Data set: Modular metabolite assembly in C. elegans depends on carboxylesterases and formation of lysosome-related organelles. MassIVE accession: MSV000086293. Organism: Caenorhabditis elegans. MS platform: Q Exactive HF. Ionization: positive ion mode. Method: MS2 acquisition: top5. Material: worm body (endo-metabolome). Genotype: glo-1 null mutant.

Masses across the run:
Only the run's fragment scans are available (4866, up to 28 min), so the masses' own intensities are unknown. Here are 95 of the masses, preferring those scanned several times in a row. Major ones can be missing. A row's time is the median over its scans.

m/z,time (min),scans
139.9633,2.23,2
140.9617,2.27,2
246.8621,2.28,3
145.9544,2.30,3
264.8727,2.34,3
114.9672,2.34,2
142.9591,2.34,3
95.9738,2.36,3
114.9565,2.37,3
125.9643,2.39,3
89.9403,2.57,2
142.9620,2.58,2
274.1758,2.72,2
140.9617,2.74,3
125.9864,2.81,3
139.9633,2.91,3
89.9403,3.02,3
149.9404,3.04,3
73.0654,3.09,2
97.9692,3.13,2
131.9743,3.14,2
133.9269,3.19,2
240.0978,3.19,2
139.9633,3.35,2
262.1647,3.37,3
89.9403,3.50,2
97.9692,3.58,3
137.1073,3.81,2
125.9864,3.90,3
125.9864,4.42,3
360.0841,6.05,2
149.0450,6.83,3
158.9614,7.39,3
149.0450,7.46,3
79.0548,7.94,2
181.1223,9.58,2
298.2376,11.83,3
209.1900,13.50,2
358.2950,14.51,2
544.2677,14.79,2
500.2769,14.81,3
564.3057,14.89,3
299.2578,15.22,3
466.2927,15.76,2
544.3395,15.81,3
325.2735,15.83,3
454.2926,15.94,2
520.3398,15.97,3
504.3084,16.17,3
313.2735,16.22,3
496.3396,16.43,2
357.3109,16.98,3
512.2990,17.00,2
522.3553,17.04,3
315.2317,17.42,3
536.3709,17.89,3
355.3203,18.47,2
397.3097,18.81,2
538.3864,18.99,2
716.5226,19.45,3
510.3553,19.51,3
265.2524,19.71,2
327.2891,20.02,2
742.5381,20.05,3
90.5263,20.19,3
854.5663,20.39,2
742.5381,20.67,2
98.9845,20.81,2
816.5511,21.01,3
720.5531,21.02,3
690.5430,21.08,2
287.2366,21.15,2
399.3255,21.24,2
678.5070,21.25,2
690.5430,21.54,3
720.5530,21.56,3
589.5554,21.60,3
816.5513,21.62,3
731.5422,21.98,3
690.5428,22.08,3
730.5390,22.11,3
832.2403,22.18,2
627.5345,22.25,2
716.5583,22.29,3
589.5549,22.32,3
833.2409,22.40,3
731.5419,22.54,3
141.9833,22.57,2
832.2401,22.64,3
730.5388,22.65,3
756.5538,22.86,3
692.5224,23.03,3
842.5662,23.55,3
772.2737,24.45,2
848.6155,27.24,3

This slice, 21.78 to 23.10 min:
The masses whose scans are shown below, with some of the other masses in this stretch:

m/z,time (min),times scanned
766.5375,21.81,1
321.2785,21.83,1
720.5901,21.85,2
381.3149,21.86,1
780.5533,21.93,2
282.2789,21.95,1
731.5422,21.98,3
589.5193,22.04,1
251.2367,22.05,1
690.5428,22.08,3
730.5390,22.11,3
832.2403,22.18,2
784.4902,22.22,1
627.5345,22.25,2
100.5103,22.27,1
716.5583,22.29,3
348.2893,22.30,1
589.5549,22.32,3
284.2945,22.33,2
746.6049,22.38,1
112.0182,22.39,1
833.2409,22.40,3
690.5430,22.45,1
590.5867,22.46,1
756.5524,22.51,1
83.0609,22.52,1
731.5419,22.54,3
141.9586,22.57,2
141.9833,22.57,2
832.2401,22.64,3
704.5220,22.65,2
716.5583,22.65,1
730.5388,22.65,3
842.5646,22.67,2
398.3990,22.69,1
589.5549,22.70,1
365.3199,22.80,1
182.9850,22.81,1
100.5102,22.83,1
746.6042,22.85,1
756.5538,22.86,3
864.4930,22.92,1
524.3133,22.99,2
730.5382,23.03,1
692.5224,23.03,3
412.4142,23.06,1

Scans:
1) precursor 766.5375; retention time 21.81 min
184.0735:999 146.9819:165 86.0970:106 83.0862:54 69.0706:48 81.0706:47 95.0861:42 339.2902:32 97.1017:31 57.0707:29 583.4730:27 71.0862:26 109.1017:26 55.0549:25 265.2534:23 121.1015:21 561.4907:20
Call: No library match. Formula: undetermined. Low-mass fragments fit 86.0970 C5H12N+, 83.0862 C6H11+.

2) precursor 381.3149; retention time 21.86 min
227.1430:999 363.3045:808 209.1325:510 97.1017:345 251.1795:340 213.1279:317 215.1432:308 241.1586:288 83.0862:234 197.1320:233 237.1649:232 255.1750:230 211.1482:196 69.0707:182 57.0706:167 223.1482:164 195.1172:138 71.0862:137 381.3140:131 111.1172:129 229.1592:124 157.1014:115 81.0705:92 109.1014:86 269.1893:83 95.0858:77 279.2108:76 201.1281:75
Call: Ion formula C27H41O+; adduct and structure open.
Assigned peaks: 57.0706 C4H9+; 69.0707 C5H9+; 71.0862 C5H11+; 81.0705 C6H9+; 83.0862 C6H11+; 95.0858 C7H11+; 97.1017 C7H13+; 109.1014 C8H13+; 111.1172 C8H15+; 157.1014 C12H13+; 195.1172 C15H15+; 201.1281 C14H17O+; 209.1325 C16H17+; 211.1482 C16H19+; 213.1279 C15H17O+; 215.1432 C15H19O+; 223.1482 C17H19+; 229.1592 C16H21O+; 237.1649 C18H21+; 251.1795 C19H23+; 255.1750 C18H23O+; 381.3140 precursor

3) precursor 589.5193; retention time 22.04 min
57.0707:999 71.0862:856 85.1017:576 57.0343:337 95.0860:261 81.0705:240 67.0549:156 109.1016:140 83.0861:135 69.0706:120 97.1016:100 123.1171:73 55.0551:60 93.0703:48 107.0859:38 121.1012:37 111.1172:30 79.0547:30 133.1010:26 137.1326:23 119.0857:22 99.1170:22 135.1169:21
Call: Likely formula C38H70O5 ([M+H-H2O]+, ion C38H69O4+). Likely class: Glycerolipids.
Assigned peaks: 55.0551 C4H7+; 57.0343 C3H5O+; 57.0707 C4H9+; 67.0549 C5H7+; 69.0706 C5H9+; 71.0862 C5H11+; 81.0705 C6H9+; 83.0861 C6H11+; 85.1017 C6H13+; 93.0703 C7H9+; 95.0860 C7H11+; 97.1016 C7H13+; 109.1016 C8H13+; 123.1171 C9H15+

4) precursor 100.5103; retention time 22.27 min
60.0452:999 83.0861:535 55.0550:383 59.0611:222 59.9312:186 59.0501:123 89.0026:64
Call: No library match. Formula: undetermined.

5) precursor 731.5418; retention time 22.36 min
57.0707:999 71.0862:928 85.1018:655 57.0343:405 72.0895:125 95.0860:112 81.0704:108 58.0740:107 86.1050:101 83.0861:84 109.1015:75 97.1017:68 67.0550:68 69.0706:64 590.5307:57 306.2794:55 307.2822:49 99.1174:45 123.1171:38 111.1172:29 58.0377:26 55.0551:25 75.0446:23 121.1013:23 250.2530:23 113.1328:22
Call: Ion formula C40H77NO8P+; adduct and structure open. Likely class: Glycerophospholipids. The selected precursor is its M+1 isotope peak.

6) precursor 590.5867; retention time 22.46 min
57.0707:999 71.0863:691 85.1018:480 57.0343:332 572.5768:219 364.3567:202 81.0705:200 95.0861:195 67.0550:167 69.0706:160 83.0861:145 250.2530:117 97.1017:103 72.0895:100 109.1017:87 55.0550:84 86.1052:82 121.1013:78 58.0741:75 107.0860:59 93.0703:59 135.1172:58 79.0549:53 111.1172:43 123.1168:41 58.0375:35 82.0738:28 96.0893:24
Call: Ion formula probably C39H76NO2+.
Assigned peaks: 55.0550 C4H7+; 57.0343 C3H5O+; 57.0707 C4H9+; 67.0550 C5H7+; 69.0706 C5H9+; 71.0863 C5H11+; 79.0549 C6H7+; 81.0705 C6H9+; 83.0861 C6H11+; 85.1018 C6H13+; 93.0703 C7H9+; 95.0861 C7H11+; 97.1017 C7H13+; 107.0860 C8H11+; 109.1017 C8H13+; 111.1172 C8H15+; 121.1013 C9H13+; 123.1168 C9H15+; 135.1172 C10H15+; 250.2530 C17H32N+

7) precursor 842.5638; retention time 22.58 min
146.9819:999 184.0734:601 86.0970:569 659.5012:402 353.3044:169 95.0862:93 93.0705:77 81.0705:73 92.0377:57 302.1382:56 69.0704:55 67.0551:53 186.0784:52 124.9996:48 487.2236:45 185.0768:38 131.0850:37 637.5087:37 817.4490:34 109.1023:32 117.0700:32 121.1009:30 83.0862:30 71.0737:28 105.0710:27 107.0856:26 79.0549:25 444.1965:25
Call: Likely formula C47H82NO8P ([M+Na]+, ion C47H82NNaO8P+). Likely class: Glycerophospholipids.
Assigned peaks: 67.0551 C5H7+; 69.0704 C5H9+; 81.0705 C6H9+; 86.0970 C5H12N+; 93.0705 C7H9+; 95.0862 C7H11+; 146.9819 C2H5NaO4P+; 353.3044 C20H42NaO3+; 487.2236 C25H37NaO6P+; 659.5012 C35H73NaO7P+

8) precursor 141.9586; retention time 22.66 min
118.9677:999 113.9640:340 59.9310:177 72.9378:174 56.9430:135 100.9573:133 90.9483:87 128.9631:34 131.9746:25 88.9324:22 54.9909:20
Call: Reads as inorganic or metal-containing ion.

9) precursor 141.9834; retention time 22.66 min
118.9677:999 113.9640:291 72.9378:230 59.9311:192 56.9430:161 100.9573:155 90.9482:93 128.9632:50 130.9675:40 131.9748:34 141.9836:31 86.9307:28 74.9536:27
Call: Reads as inorganic or metal-containing ion.

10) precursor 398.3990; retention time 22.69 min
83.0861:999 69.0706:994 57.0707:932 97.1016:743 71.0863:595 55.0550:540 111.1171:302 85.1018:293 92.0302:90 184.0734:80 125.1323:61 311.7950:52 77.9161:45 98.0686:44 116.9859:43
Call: Ion formula probably C25H52NO2+.
Assigned peaks: 55.0550 C4H7+; 57.0707 C4H9+; 69.0706 C5H9+; 71.0863 C5H11+; 83.0861 C6H11+; 85.1018 C6H13+; 97.1016 C7H13+; 111.1171 C8H15+; 125.1323 C9H17+

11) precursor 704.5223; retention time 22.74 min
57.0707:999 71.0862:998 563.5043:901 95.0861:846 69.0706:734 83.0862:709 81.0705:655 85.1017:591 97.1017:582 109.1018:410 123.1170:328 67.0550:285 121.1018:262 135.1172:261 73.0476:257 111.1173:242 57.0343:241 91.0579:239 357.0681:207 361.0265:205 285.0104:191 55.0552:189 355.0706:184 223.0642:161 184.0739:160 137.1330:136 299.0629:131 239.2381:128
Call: Ion formula C38H75NO8P+; adduct and structure open. Likely class: Glycerophospholipids.
Assigned peaks: 55.0552 C4H7+; 57.0343 C3H5O+; 57.0707 C4H9+; 67.0550 C5H7+; 69.0706 C5H9+; 71.0862 C5H11+; 81.0705 C6H9+; 83.0862 C6H11+; 85.1017 C6H13+; 95.0861 C7H11+; 97.1017 C7H13+; 109.1018 C8H13+; 111.1173 C8H15+; 121.1018 C9H13+; 123.1170 C9H15+; 135.1172 C10H15+; 137.1330 C10H17+; 184.0739 C5H15NO4P+; 239.2381 C16H31O+; 563.5043 C36H67O4+

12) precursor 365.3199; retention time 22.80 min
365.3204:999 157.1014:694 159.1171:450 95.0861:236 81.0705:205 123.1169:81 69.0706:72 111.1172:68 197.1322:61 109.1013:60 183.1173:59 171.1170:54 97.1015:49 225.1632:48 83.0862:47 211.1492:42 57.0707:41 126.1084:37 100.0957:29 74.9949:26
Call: Ion formula probably C27H41+.
Assigned peaks: 57.0707 C4H9+; 69.0706 C5H9+; 81.0705 C6H9+; 83.0862 C6H11+; 95.0861 C7H11+; 97.1015 C7H13+; 109.1013 C8H13+; 111.1172 C8H15+; 123.1169 C9H15+; 157.1014 C12H13+; 159.1171 C12H15+; 171.1170 C13H15+; 183.1173 C14H15+; 211.1492 C16H19+; 365.3204 precursor

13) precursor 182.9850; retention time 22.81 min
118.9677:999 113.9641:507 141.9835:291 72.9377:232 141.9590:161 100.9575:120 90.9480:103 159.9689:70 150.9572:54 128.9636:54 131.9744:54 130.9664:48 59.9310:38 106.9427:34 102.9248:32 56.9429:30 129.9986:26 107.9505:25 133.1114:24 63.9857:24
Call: Reads as inorganic or metal-containing ion.

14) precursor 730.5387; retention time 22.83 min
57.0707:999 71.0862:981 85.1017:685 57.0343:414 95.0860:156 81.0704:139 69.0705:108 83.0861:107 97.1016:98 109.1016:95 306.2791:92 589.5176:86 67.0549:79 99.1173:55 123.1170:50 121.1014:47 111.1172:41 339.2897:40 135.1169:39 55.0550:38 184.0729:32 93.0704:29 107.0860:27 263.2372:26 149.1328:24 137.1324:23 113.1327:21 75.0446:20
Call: Ion formula C40H77NO8P+; adduct and structure open. Likely class: Glycerophospholipids.
Assigned peaks: 57.0343 C3H5O+; 57.0707 C4H9+; 67.0549 C5H7+; 69.0705 C5H9+; 71.0862 C5H11+; 81.0704 C6H9+; 83.0861 C6H11+; 85.1017 C6H13+; 95.0860 C7H11+; 97.1016 C7H13+; 99.1173 C7H15+; 109.1016 C8H13+; 111.1172 C8H15+; 121.1014 C9H13+; 123.1170 C9H15+

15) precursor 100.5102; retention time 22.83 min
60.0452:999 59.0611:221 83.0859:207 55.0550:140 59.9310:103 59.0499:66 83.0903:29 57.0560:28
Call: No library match. Formula: undetermined.

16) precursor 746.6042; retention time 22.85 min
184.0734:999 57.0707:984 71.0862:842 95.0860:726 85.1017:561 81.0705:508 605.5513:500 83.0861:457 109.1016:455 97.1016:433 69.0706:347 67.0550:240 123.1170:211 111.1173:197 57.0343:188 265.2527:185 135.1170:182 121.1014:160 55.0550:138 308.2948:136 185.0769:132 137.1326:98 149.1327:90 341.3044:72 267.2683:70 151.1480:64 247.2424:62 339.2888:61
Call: [M+H]+ of PC O-34:1, C42H84NO7P (rule-based lipid annotation).
Assigned peaks: 55.0550 C4H7+; 57.0343 C3H5O+; 57.0707 C4H9+; 67.0550 C5H7+; 69.0706 C5H9+; 71.0862 C5H11+; 81.0705 C6H9+; 83.0861 C6H11+; 85.1017 C6H13+; 95.0860 C7H11+; 97.1016 C7H13+; 109.1016 C8H13+; 111.1173 C8H15+; 121.1014 C9H13+; 123.1170 C9H15+; 135.1170 C10H15+; 137.1326 C10H17+; 149.1327 C11H17+; 151.1480 C11H19+; 184.0734 C5H15NO4P+; 247.2424 C18H31+; 605.5513 C39H73O4+

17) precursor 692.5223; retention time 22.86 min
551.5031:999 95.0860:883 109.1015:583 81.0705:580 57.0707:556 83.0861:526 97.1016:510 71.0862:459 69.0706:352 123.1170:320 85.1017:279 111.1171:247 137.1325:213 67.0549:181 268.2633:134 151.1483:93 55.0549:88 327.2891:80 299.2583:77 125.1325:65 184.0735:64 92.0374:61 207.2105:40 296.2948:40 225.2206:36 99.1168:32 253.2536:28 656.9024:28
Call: Ion formula C37H75NO8P+; adduct and structure open. Likely class: Glycerophospholipids.
Assigned peaks: 55.0549 C4H7+; 57.0707 C4H9+; 67.0549 C5H7+; 69.0706 C5H9+; 71.0862 C5H11+; 81.0705 C6H9+; 83.0861 C6H11+; 85.1017 C6H13+; 95.0860 C7H11+; 97.1016 C7H13+; 109.1015 C8H13+; 111.1171 C8H15+; 123.1170 C9H15+; 125.1325 C9H17+; 137.1325 C10H17+; 151.1483 C11H19+; 184.0735 C5H15NO4P+

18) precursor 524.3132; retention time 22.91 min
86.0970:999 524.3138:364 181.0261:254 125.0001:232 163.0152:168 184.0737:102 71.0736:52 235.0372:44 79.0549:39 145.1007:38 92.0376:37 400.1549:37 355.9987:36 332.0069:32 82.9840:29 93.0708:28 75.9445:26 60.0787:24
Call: Ion formula probably C28H47NO6P+.
Assigned peaks: 86.0970 C5H12N+; 125.0001 C2H6O4P+; 163.0152 C5H8O4P+; 181.0261 C5H10O5P+; 184.0737 C5H15NO4P+; 235.0372 C8H12O6P+; 524.3138 precursor
Chance of each structure for C28H47NO6P [M]+: CCC=CCC=CCC=CCC=CCC=CCCCC(=O)OC=CCOP(=O)(O)OCC[N+](C)(C)C, p=24%; other, p=76%

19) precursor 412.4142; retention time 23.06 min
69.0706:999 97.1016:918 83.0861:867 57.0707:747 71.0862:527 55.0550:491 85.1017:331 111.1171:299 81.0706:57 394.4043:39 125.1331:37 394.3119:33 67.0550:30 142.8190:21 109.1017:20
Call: Ion formula probably C26H54NO2+.
Assigned peaks: 55.0550 C4H7+; 57.0707 C4H9+; 69.0706 C5H9+; 71.0862 C5H11+; 81.0706 C6H9+; 83.0861 C6H11+; 85.1017 C6H13+; 97.1016 C7H13+; 111.1171 C8H15+

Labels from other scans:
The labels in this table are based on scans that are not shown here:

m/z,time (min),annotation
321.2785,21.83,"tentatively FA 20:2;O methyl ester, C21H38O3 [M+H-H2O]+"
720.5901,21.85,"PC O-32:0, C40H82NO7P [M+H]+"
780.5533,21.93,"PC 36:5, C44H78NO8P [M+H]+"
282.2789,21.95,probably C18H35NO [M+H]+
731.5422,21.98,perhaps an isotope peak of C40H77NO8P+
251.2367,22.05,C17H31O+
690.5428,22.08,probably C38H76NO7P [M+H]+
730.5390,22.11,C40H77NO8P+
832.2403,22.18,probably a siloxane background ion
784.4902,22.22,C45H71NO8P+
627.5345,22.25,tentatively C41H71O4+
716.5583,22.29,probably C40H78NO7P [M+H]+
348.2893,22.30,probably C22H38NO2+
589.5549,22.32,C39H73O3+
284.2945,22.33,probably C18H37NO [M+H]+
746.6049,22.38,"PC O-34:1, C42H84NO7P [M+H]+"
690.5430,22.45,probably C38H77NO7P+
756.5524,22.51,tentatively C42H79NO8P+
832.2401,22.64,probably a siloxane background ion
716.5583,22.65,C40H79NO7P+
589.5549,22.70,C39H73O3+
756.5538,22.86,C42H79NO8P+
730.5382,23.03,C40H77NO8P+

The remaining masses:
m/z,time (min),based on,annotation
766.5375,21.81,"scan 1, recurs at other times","no label (perhaps background, or a peak's tail)"
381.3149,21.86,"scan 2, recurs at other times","C27H41O+ (perhaps background, or a peak's tail)"
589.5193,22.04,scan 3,probably C38H70O5 [M+H-H2O]+
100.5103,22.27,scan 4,no label
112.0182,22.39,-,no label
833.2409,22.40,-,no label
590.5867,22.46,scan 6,tentatively C39H76NO2+
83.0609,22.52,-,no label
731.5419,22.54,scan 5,perhaps an isotope peak of C40H77NO8P+
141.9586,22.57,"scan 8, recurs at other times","probably an inorganic or metal-containing ion (perhaps background, or a peak's tail)"
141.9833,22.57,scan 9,probably an inorganic or metal-containing ion
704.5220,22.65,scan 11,C38H75NO8P+
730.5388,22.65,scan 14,C40H77NO8P+
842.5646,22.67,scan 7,probably C47H82NO8P [M+Na]+
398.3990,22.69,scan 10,tentatively C25H52NO2+
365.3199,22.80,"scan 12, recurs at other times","tentatively C27H41+ (perhaps background, or a peak's tail)"
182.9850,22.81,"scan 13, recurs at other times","probably an inorganic or metal-containing ion (perhaps background, or a peak's tail)"
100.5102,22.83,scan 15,no label
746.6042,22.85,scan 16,"PC O-34:1, C42H84NO7P [M+H]+"
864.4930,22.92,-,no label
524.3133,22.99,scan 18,tentatively C28H47NO6P+
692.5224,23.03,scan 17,C37H75NO8P+
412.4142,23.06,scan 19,tentatively C26H54NO2+